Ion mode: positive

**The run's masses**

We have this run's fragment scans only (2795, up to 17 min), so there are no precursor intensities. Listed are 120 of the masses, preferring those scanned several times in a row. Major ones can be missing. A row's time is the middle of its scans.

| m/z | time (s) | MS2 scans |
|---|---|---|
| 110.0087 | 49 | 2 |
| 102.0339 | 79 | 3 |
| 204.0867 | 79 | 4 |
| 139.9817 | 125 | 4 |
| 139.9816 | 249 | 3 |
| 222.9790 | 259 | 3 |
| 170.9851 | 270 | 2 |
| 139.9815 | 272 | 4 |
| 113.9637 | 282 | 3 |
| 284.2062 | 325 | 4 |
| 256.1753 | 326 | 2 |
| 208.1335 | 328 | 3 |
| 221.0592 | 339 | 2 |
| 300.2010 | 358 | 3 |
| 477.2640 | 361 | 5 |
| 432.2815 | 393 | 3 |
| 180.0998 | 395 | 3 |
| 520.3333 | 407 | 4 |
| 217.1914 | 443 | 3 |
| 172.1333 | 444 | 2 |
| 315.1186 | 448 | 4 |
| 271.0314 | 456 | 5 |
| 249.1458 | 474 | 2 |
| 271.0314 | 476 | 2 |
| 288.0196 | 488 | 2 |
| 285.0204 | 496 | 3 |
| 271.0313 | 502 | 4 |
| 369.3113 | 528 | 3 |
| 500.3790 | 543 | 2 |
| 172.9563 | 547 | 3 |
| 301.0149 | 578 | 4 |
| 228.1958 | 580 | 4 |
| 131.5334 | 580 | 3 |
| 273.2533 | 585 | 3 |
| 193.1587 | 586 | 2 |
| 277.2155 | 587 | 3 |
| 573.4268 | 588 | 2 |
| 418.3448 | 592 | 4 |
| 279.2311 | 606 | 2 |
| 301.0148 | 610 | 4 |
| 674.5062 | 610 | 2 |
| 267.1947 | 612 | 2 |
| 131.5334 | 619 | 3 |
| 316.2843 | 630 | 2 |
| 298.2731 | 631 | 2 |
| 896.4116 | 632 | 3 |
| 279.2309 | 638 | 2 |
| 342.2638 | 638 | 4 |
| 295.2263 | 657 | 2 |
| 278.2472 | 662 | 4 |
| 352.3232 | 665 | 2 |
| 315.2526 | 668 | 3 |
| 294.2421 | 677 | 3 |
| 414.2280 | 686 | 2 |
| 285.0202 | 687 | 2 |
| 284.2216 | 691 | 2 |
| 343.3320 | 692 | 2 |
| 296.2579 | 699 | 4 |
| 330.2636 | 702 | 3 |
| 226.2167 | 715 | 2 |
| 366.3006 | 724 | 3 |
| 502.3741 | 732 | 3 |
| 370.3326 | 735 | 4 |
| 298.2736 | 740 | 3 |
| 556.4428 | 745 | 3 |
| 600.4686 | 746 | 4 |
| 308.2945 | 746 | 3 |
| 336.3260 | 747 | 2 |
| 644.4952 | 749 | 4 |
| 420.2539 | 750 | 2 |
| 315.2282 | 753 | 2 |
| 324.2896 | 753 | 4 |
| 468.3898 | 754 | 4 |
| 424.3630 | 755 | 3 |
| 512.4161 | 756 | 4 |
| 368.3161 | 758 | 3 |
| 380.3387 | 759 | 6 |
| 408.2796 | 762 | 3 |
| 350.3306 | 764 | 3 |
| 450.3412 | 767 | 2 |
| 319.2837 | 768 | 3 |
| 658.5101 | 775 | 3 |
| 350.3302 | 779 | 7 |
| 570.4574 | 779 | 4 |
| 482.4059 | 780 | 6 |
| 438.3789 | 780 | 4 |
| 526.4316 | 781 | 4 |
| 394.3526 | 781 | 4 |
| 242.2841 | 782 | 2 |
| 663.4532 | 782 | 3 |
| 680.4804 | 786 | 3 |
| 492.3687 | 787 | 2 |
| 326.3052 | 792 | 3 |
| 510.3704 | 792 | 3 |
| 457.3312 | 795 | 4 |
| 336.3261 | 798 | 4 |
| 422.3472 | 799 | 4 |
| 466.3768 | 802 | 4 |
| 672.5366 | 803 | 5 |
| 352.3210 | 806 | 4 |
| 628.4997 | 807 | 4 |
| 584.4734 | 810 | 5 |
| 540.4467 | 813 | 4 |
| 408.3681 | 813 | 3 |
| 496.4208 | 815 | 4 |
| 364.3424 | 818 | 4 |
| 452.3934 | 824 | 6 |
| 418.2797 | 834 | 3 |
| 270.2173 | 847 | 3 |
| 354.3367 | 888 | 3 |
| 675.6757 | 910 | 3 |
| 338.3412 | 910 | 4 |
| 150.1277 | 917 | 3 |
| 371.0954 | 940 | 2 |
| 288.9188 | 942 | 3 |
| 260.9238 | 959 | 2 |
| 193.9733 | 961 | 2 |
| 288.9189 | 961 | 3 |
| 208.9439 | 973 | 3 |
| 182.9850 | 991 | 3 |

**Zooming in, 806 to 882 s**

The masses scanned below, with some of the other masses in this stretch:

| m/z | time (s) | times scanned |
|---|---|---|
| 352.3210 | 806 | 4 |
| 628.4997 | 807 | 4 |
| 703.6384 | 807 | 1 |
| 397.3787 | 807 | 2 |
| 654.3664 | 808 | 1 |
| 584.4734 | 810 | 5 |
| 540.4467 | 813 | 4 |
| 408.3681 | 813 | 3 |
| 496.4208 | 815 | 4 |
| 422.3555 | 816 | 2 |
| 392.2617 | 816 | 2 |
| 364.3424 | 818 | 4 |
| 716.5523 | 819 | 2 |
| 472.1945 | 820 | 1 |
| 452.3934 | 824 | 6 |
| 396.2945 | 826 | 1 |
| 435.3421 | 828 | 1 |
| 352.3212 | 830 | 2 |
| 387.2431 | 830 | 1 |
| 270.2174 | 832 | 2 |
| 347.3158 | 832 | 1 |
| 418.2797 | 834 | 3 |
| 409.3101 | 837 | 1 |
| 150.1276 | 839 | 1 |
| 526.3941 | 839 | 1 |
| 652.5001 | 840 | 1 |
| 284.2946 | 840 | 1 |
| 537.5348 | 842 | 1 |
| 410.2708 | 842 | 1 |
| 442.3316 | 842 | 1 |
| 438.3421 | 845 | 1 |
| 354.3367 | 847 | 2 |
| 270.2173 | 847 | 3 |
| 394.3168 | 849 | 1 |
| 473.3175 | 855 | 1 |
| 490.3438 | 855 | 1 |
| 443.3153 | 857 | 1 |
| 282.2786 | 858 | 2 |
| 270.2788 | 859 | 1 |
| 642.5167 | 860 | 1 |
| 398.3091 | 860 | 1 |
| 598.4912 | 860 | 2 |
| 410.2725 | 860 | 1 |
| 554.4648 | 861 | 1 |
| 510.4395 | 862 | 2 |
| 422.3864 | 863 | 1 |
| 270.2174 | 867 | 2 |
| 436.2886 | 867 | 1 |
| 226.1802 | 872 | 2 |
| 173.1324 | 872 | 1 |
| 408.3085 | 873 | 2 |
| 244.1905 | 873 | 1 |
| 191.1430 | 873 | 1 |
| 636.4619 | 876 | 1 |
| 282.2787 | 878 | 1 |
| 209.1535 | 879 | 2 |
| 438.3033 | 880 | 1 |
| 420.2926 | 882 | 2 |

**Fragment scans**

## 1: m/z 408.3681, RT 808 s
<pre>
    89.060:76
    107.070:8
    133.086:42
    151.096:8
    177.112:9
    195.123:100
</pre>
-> Tentatively 2-[2-[2-(2-tetradecoxyethoxy)ethoxy]ethoxy]ethanol, CCCCCCCCCCCCCCOCCOCCOCCOCCO or a related isomer (C22H46O5, [M+NH4]+). Class: Organooxygen compounds.
Fragment ions: m/z 195.123 C8H19O5+ | m/z 151.096 C6H15O4+ | m/z 107.070 C4H11O3+

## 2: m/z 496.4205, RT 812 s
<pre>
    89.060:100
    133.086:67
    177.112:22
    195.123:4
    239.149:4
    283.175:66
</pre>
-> C26H58NO7+; most likely C26H54O7 as [M+NH4]+. No structure assigned. Class: Organooxygen compounds.
Fragment ions: m/z 283.175 C12H27O7+ | m/z 239.149 C10H23O6+

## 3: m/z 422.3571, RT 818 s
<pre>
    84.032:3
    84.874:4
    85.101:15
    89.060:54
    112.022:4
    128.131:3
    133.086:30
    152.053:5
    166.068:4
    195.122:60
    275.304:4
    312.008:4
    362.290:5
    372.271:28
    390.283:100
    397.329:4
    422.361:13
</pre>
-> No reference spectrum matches. Formula: undetermined. Low-mass fragments fit 133.086 C6H13O3+, 89.060 C4H9O2+, 85.101 C6H13+. Often a marker: 133.086 (polyethylene glycol unit), 89.060 (polyethylene glycol unit); isomers are possible.

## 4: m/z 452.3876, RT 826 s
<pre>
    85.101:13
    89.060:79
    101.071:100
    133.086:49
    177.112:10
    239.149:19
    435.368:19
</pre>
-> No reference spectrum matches. Formula: undetermined. Low-mass fragments fit 101.071 C4H9N2O+, 89.060 C4H9O2+, 85.101 C6H13+. Often a marker: 89.060 (polyethylene glycol unit); isomers are possible.

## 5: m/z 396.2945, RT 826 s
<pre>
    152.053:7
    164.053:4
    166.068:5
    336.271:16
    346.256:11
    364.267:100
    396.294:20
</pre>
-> C23H42NO2S+; most likely C23H41NO2S as [M+H]+. No structure assigned.
Fragment ions: m/z 396.294 precursor | m/z 364.267 C22H38NOS+ | m/z 346.256 C22H36NS+ | m/z 336.271 C21H38NS+ | m/z 166.068 C9H12NS+ | m/z 152.053 C8H10NS+

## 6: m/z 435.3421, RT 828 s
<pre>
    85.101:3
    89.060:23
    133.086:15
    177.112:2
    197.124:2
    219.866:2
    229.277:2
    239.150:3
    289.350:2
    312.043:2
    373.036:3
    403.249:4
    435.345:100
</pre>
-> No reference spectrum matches. Tentative formulas, best first: C22H47N2O6+, score 0.44. Low-mass fragments fit 89.060 C4H9O2+, 85.101 C6H13+. Often a marker: 89.060 (polyethylene glycol unit); isomers are possible.

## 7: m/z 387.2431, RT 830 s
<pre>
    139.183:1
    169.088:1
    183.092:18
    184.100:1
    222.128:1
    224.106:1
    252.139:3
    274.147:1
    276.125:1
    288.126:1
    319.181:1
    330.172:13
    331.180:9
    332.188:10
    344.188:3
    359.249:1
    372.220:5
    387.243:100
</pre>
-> The ion is C26H31N2O+.
Candidates for C26H30N2O [M+H]+, with the chance of each: CC(C)(C)C1=CC(=Nc2ccc(Nc3ccccc3)cc2)C=C(C(C)(C)C)C1=O 18% | not listed 82%
Fragment ions: m/z 387.243 precursor | m/z 372.220 C25H28N2O+• | m/z 359.249 C25H31N2+ | m/z 344.188 C23H24N2O+• | m/z 332.188 C22H24N2O+• | m/z 331.180 C22H23N2O+ | m/z 330.172 C22H22N2O+• | m/z 319.181 C21H23N2O+ | m/z 252.139 C17H18NO+ | m/z 224.106 C15H14NO+ | m/z 183.092 C12H11N2+

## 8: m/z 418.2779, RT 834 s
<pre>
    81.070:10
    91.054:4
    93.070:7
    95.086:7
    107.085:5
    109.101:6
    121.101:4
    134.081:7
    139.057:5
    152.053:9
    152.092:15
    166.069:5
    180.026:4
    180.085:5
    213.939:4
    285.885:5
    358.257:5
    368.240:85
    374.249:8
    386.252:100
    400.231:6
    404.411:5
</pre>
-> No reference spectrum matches. Tentative formulas, best first: C25H40NO2S+, score 0.12. Losses from the precursor: CH4O to 386.252. Low-mass fragments fit 134.081 C5H12NO3+, 109.101 C8H13+, 107.085 C8H11+, 95.086 C7H11+, 93.070 C7H9+, 81.070 C6H9+.

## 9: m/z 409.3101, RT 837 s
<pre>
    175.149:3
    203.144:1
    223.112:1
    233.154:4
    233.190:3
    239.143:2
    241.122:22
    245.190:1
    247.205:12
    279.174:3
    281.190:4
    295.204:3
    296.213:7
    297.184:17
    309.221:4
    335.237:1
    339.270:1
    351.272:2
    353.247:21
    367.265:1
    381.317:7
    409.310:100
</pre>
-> C28H41O2+; most likely C28H40O2 as [M+H]+. No structure assigned.
Candidates for C28H40O2 [M+H]+, with the chance of each: CC(C)(C)C1=CC(=C2C=C(C(C)(C)C)C(=O)C(C(C)(C)C)=C2)C=C(C(C)(C)C)C1=O 32% | CCCCC1=CC(=C2C=C(CCCC)C(=O)C(CCCC)=C2)C=C(CCCC)C1=O 7% | CCC(C)C1=CC(=C2C=C(C(C)CC)C(=O)C(C(C)CC)=C2)C=C(C(C)CC)C1=O 6% | CC(C)(C)C1=CC(=C2C=C(C(C)(C)C)C(=O)C(C(C)(C)C)=C2)C(=O)C(C(C)(C)C)=C1 3% | not listed 52%
Fragment ions: m/z 409.310 precursor | m/z 381.317 C27H41O+ | m/z 367.265 C25H35O2+ | m/z 353.247 C24H33O2+ | m/z 335.237 C24H31O+ | m/z 309.221 C22H29O+ | m/z 297.184 C20H25O2+ | m/z 296.213 C21H28O+• | m/z 295.204 C21H27O+ | m/z 281.190 C20H25O+ | m/z 279.174 C20H23O+ | m/z 247.205 C17H27O+ | m/z 245.190 C17H25O+ | m/z 241.122 C16H17O2+ | m/z 239.143 C17H19O+ | m/z 233.190 C16H25O+ | m/z 233.154 C15H21O2+ | m/z 223.112 C16H15O+ | m/z 203.144 C14H19O+ | m/z 175.149 C13H19+

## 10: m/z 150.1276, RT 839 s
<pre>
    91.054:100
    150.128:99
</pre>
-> The ion is C10H16N+.
Fragment ions: m/z 150.128 precursor | m/z 91.054 C7H7+

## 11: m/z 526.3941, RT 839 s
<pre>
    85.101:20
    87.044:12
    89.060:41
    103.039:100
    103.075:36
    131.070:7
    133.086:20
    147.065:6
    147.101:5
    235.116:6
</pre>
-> C26H56NO9+; most likely C26H52O9 as [M+NH4]+. No structure assigned. Class: Carboxylic acids and derivatives.
Candidates for C26H52O9 [M+NH4]+, with the chance of each: CCCCCCCCCCCCOCCOCCOCCOCCOCCOCCOCC(=O)O 24% | not listed 76%
Fragment ions: m/z 147.101 C7H15O3+ | m/z 147.065 C6H11O4+ | m/z 133.086 C6H13O3+ | m/z 131.070 C6H11O3+ | m/z 103.075 C5H11O2+ | m/z 103.039 C4H7O3+ | m/z 89.060 C4H9O2+ | m/z 87.044 C4H7O2+ | m/z 85.101 C6H13+

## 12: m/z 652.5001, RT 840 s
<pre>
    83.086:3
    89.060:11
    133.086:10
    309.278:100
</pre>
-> Tentatively CCCCCCCCC=CCCCCCCCC(=O)OCCOCCOCCOCCOCCOCCOCCOCCO or a related isomer (C34H66O10, [M+NH4]+). Class: Fatty Acyls.
Fragment ions: m/z 309.278 C20H37O2+

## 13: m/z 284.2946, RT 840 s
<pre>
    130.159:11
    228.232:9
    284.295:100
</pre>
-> The ion is C18H38NO+. This scan alone may not settle the call.
Fragment ions: m/z 284.295 precursor | m/z 228.232 C14H30NO+ | m/z 130.159 C8H20N+

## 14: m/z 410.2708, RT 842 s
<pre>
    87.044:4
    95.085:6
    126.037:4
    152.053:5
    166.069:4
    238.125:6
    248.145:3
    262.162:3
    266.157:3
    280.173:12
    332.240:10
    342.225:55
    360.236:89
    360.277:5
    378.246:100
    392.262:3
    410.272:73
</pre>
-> C23H40NO3S+; most likely C23H39NO3S as [M+H]+. No structure assigned.
Fragment ions: m/z 410.272 precursor | m/z 378.246 C22H36NO2S+ | m/z 360.236 C22H34NOS+ | m/z 342.225 C22H32NS+ | m/z 332.240 C21H34NS+ | m/z 280.173 C16H26NOS+ | m/z 238.125 C13H20NOS+ | m/z 166.069 C9H12NS+ | m/z 152.053 C8H10NS+ | m/z 126.037 C6H8NS+ | m/z 95.085 C7H11+

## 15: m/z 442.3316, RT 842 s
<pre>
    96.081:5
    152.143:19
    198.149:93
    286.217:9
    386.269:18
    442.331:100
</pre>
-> Best ion formula, uncertain: C28H44NO3+.
Fragment ions: m/z 442.331 precursor | m/z 386.269 C24H36NO3+ | m/z 286.217 C19H28NO+ | m/z 198.149 C11H20NO2+ | m/z 152.143 C10H18N+ | m/z 96.081 C6H10N+

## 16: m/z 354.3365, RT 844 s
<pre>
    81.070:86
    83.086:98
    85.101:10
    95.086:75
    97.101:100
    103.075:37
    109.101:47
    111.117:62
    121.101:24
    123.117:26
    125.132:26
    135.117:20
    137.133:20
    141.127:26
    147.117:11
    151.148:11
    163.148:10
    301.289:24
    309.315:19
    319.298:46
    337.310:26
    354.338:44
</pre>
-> The ion is C22H44NO2+.
Fragment ions: m/z 354.338 precursor | m/z 337.310 C22H41O2+ | m/z 319.298 C22H39O+ | m/z 309.315 C21H41O+ | m/z 301.289 C22H37+ | m/z 163.148 C12H19+ | m/z 151.148 C11H19+ | m/z 147.117 C11H15+ | m/z 141.127 C9H17O+ | m/z 137.133 C10H17+ | m/z 135.117 C10H15+ | m/z 125.132 C9H17+ | m/z 123.117 C9H15+ | m/z 121.101 C9H13+ | m/z 111.117 C8H15+ | m/z 109.101 C8H13+ | m/z 103.075 C5H11O2+ | m/z 97.101 C7H13+ | m/z 95.086 C7H11+ | m/z 85.101 C6H13+ | m/z 83.086 C6H11+ | m/z 81.070 C6H9+

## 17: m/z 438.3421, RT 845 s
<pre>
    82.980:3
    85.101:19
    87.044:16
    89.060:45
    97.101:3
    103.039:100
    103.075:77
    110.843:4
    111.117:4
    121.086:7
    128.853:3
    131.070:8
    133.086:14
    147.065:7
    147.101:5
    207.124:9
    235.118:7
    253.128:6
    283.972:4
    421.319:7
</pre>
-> C22H48NO7+; most likely C22H44O7 as [M+NH4]+. No structure assigned.
Candidates for C22H44O7 [M+NH4]+, with the chance of each: 3,6,9,12,15-Pentaoxaheptacosanoicacid, CCCCCCCCCCCCOCCOCCOCCOCCOCC(=O)O 49% | not listed 51%
Fragment ions: m/z 253.128 C10H21O7+ | m/z 235.118 C10H19O6+ | m/z 207.124 C9H19O5+ | m/z 147.101 C7H15O3+ | m/z 147.065 C6H11O4+ | m/z 133.086 C6H13O3+ | m/z 131.070 C6H11O3+ | m/z 121.086 C5H13O3+ | m/z 103.075 C5H11O2+ | m/z 103.039 C4H7O3+ | m/z 89.060 C4H9O2+ | m/z 87.044 C4H7O2+ | m/z 85.101 C6H13+

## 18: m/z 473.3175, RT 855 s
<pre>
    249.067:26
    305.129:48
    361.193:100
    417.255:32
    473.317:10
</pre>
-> C29H46O3P+; most likely C29H45O3P as [M+H]+. No structure assigned.
Candidates for C29H45O3P [M+H]+, with the chance of each: CC(C)(C)c1ccc(OP(C)(=O)Oc2ccc(C(C)(C)C)cc2C(C)(C)C)c(C(C)(C)C)c1 25% | bis(2,4-ditert-butylphenyl) methyl phosphite, COP(Oc1ccc(C(C)(C)C)cc1C(C)(C)C)Oc1ccc(C(C)(C)C)cc1C(C)(C)C 14% | Cc1cc(C(C)(C)C)c(OP(O)Oc2ccc(C(C)(C)C)cc2C(C)(C)C)c(C(C)(C)C)c1 11% | not listed 50%
Fragment ions: m/z 473.317 precursor | m/z 417.255 C25H38O3P+ | m/z 361.193 C21H30O3P+ | m/z 305.129 C17H22O3P+ | m/z 249.067 C13H14O3P+

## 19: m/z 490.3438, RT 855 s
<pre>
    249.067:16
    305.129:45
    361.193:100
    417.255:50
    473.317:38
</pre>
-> Comes out with scan 18, and together they fit one molecule, C29H45O3P, as [M+H]+ there and [M+NH4]+ here. The ion is then C29H49NO3P+.
Fragment ions: m/z 473.317 C29H46O3P+ | m/z 417.255 C25H38O3P+ | m/z 361.193 C21H30O3P+ | m/z 305.129 C17H22O3P+ | m/z 249.067 C13H14O3P+

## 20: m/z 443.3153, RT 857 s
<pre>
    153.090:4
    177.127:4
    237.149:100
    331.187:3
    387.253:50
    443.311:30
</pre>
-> Best ion formula, uncertain: C28H43O4+.
Fragment ions: m/z 443.311 precursor | m/z 387.253 C24H35O4+ | m/z 237.149 C14H21O3+ | m/z 153.090 C9H13O2+

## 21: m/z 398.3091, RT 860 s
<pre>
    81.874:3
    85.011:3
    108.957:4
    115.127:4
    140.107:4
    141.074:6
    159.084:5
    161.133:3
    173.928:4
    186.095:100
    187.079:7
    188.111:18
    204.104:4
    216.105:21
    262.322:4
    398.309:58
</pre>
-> Best ion formula, uncertain: C23H44NO2S+. Another ion of the same compound would help confirm this.
Fragment ions: m/z 398.309 precursor | m/z 216.105 C10H18NO2S+ | m/z 188.111 C9H18NOS+ | m/z 187.079 C9H15O2S+ | m/z 186.095 C9H16NOS+ | m/z 159.084 C8H15OS+ | m/z 141.074 C8H13S+ | m/z 140.107 C8H14NO+

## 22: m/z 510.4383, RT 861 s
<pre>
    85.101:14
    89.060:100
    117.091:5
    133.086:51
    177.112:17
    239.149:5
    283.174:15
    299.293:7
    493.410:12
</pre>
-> C27H60NO7+; most likely C27H56O7 as [M+NH4]+. No structure assigned. Class: Organooxygen compounds.
Candidates for C27H56O7 [M+NH4]+, with the chance of each: CCCCCCCCCCCCCCCOCCOCCOCCOCCOCCOCCO 50% | not listed 50%
Fragment ions: m/z 493.410 C27H57O7+ | m/z 283.174 C12H27O7+ | m/z 239.149 C10H23O6+ | m/z 117.091 C6H13O2+ | m/z 85.101 C6H13+

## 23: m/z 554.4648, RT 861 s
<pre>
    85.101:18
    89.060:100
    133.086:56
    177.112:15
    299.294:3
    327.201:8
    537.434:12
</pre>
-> Level 3: related to the [M+NH4]+ ion of Polidocanol, CCCCCCCCCCCCOCCOCCOCCOCCOCCOCCOCCOCCOCCO, with -CH2O2 (-46.0055 Da). That gives C29H60O8 ([M+NH4]+). The link is tentative.
Fragment ions: m/z 537.434 C29H61O8+ | m/z 327.201 C14H31O8+ | m/z 85.101 C6H13+

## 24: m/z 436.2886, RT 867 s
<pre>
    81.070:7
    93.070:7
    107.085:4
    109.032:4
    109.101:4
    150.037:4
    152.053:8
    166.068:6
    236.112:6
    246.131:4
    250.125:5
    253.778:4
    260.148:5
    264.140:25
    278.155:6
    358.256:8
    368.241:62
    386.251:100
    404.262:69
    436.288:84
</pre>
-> Best ion formula, uncertain: C25H42NO3S+.
Fragment ions: m/z 436.288 precursor | m/z 404.262 C24H38NO2S+ | m/z 386.251 C24H36NOS+ | m/z 368.241 C24H34NS+ | m/z 358.256 C23H36NS+ | m/z 264.140 C15H22NOS+ | m/z 260.148 C16H22NS+ | m/z 250.125 C14H20NOS+ | m/z 246.131 C15H20NS+ | m/z 166.068 C9H12NS+ | m/z 152.053 C8H10NS+ | m/z 150.037 C8H8NS+ | m/z 93.070 C7H9+ | m/z 81.070 C6H9+

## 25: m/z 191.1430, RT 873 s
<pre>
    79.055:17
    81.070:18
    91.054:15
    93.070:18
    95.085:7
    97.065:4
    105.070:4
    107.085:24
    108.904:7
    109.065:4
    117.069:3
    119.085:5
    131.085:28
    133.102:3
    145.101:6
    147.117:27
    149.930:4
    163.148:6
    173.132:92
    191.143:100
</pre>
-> The ion is C13H19O+.
Fragment ions: m/z 191.143 precursor | m/z 173.132 C13H17+ | m/z 163.148 C12H19+ | m/z 147.117 C11H15+ | m/z 145.101 C11H13+ | m/z 131.085 C10H11+ | m/z 119.085 C9H11+ | m/z 109.065 C7H9O+ | m/z 107.085 C8H11+ | m/z 105.070 C8H9+ | m/z 97.065 C6H9O+ | m/z 95.085 C7H11+ | m/z 93.070 C7H9+ | m/z 91.054 C7H7+ | m/z 81.070 C6H9+ | m/z 79.055 C6H7+

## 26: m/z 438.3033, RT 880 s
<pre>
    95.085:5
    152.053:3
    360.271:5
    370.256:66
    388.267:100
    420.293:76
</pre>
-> C25H44NO3S+; most likely C25H43NO3S as [M+H]+. No structure assigned.
Fragment ions: m/z 420.293 C25H42NO2S+ | m/z 388.267 C24H38NOS+ | m/z 370.256 C24H36NS+ | m/z 360.271 C23H38NS+ | m/z 95.085 C7H11+

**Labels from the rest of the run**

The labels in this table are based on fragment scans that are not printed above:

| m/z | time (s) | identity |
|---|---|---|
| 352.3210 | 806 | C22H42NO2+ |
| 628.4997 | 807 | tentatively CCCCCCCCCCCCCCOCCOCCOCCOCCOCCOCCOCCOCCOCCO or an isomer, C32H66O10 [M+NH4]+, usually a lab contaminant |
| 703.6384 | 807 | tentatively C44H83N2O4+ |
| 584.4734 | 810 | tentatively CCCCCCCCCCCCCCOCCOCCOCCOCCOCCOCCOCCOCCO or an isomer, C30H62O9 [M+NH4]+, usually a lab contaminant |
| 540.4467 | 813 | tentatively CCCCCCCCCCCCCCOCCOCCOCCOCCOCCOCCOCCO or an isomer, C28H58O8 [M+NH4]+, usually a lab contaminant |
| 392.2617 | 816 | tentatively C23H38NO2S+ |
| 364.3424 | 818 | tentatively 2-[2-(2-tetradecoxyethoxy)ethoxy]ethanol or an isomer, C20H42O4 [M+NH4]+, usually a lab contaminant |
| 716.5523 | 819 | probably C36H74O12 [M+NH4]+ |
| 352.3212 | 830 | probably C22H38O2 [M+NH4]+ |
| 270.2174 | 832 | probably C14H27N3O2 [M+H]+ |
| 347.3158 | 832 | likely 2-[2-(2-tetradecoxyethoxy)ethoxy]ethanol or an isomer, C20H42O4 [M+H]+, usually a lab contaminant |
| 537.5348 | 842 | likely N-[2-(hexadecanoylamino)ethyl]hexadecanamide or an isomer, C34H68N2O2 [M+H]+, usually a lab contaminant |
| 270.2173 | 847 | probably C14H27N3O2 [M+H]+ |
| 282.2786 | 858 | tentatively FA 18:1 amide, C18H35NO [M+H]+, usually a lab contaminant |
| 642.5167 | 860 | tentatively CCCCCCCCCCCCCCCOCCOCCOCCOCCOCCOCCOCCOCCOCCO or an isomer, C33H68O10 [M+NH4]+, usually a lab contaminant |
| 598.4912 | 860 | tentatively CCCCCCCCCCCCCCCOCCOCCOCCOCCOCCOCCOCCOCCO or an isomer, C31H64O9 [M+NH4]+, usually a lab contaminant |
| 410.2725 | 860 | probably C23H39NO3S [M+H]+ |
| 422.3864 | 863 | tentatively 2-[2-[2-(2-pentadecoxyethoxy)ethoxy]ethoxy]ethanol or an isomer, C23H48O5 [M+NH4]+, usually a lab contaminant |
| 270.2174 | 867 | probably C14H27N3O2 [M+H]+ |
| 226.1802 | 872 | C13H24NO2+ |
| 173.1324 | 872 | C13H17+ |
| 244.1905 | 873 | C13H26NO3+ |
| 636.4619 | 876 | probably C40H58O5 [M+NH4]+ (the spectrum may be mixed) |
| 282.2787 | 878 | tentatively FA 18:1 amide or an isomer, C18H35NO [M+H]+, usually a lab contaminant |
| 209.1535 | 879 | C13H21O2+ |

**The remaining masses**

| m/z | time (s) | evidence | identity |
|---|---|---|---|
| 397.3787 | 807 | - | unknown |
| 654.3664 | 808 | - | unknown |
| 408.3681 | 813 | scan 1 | tentatively 2-[2-[2-(2-tetradecoxyethoxy)ethoxy]ethoxy]ethanol or an isomer, C22H46O5 [M+NH4]+, usually a lab contaminant |
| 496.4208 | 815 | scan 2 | probably C26H54O7 [M+NH4]+, in a PEG-type series, so probably a contaminant |
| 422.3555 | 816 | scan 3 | unknown |
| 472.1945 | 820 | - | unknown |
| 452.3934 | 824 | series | probably an ethoxylated polymer, in a series with steps of C2H4O |
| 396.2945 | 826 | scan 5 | probably C23H41NO2S [M+H]+ |
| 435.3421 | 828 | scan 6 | unknown |
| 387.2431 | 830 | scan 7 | C26H31N2O+ |
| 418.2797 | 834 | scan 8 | unknown |
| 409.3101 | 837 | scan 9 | probably C28H40O2 [M+H]+ |
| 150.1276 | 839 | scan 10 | C10H16N+ |
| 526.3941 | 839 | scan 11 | probably C26H52O9 [M+NH4]+ |
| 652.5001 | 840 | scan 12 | tentatively CCCCCCCCC=CCCCCCCCC(=O)OCCOCCOCCOCCOCCOCCOCCOCCO or an isomer, C34H66O10 [M+NH4]+, usually a lab contaminant |
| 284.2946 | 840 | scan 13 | probably C18H38NO+ |
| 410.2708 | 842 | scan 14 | probably C23H39NO3S [M+H]+ |
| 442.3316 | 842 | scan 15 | tentatively C28H44NO3+ |
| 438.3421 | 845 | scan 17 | probably C22H44O7 [M+NH4]+ |
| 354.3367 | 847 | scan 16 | C22H44NO2+ |
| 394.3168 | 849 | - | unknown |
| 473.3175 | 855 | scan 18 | probably C29H45O3P [M+H]+ |
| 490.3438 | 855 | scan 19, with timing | probably [M+NH4]+ of the molecule that gives 473.3175 (C29H45O3P) |
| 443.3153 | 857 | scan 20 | tentatively C28H43O4+ |
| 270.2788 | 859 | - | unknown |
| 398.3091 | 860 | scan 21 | tentatively C23H44NO2S+ |
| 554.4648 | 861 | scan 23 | probably C29H60O8 [M+NH4]+, in a PEG-type series, so probably a contaminant |
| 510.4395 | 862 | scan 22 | probably C27H56O7 [M+NH4]+, in a PEG-type series, so probably a contaminant |
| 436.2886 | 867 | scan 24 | tentatively C25H42NO3S+ |
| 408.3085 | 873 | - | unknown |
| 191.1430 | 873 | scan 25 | C13H19O+ |
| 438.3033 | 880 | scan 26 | probably C25H43NO3S [M+H]+ |
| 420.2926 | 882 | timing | probably [M+H-H2O]+ of the molecule that gives 438.3033 (C25H43NO3S) |

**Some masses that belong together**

- At 855 s, 2 masses probably come from one molecule, C29H45O3P: 473.3175 [M+H]+ and 490.3438 [M+NH4]+.
- At 880 s, 2 masses probably come from one molecule, C25H43NO3S: 438.3033 [M+H]+ and 420.2926 [M+H-H2O]+.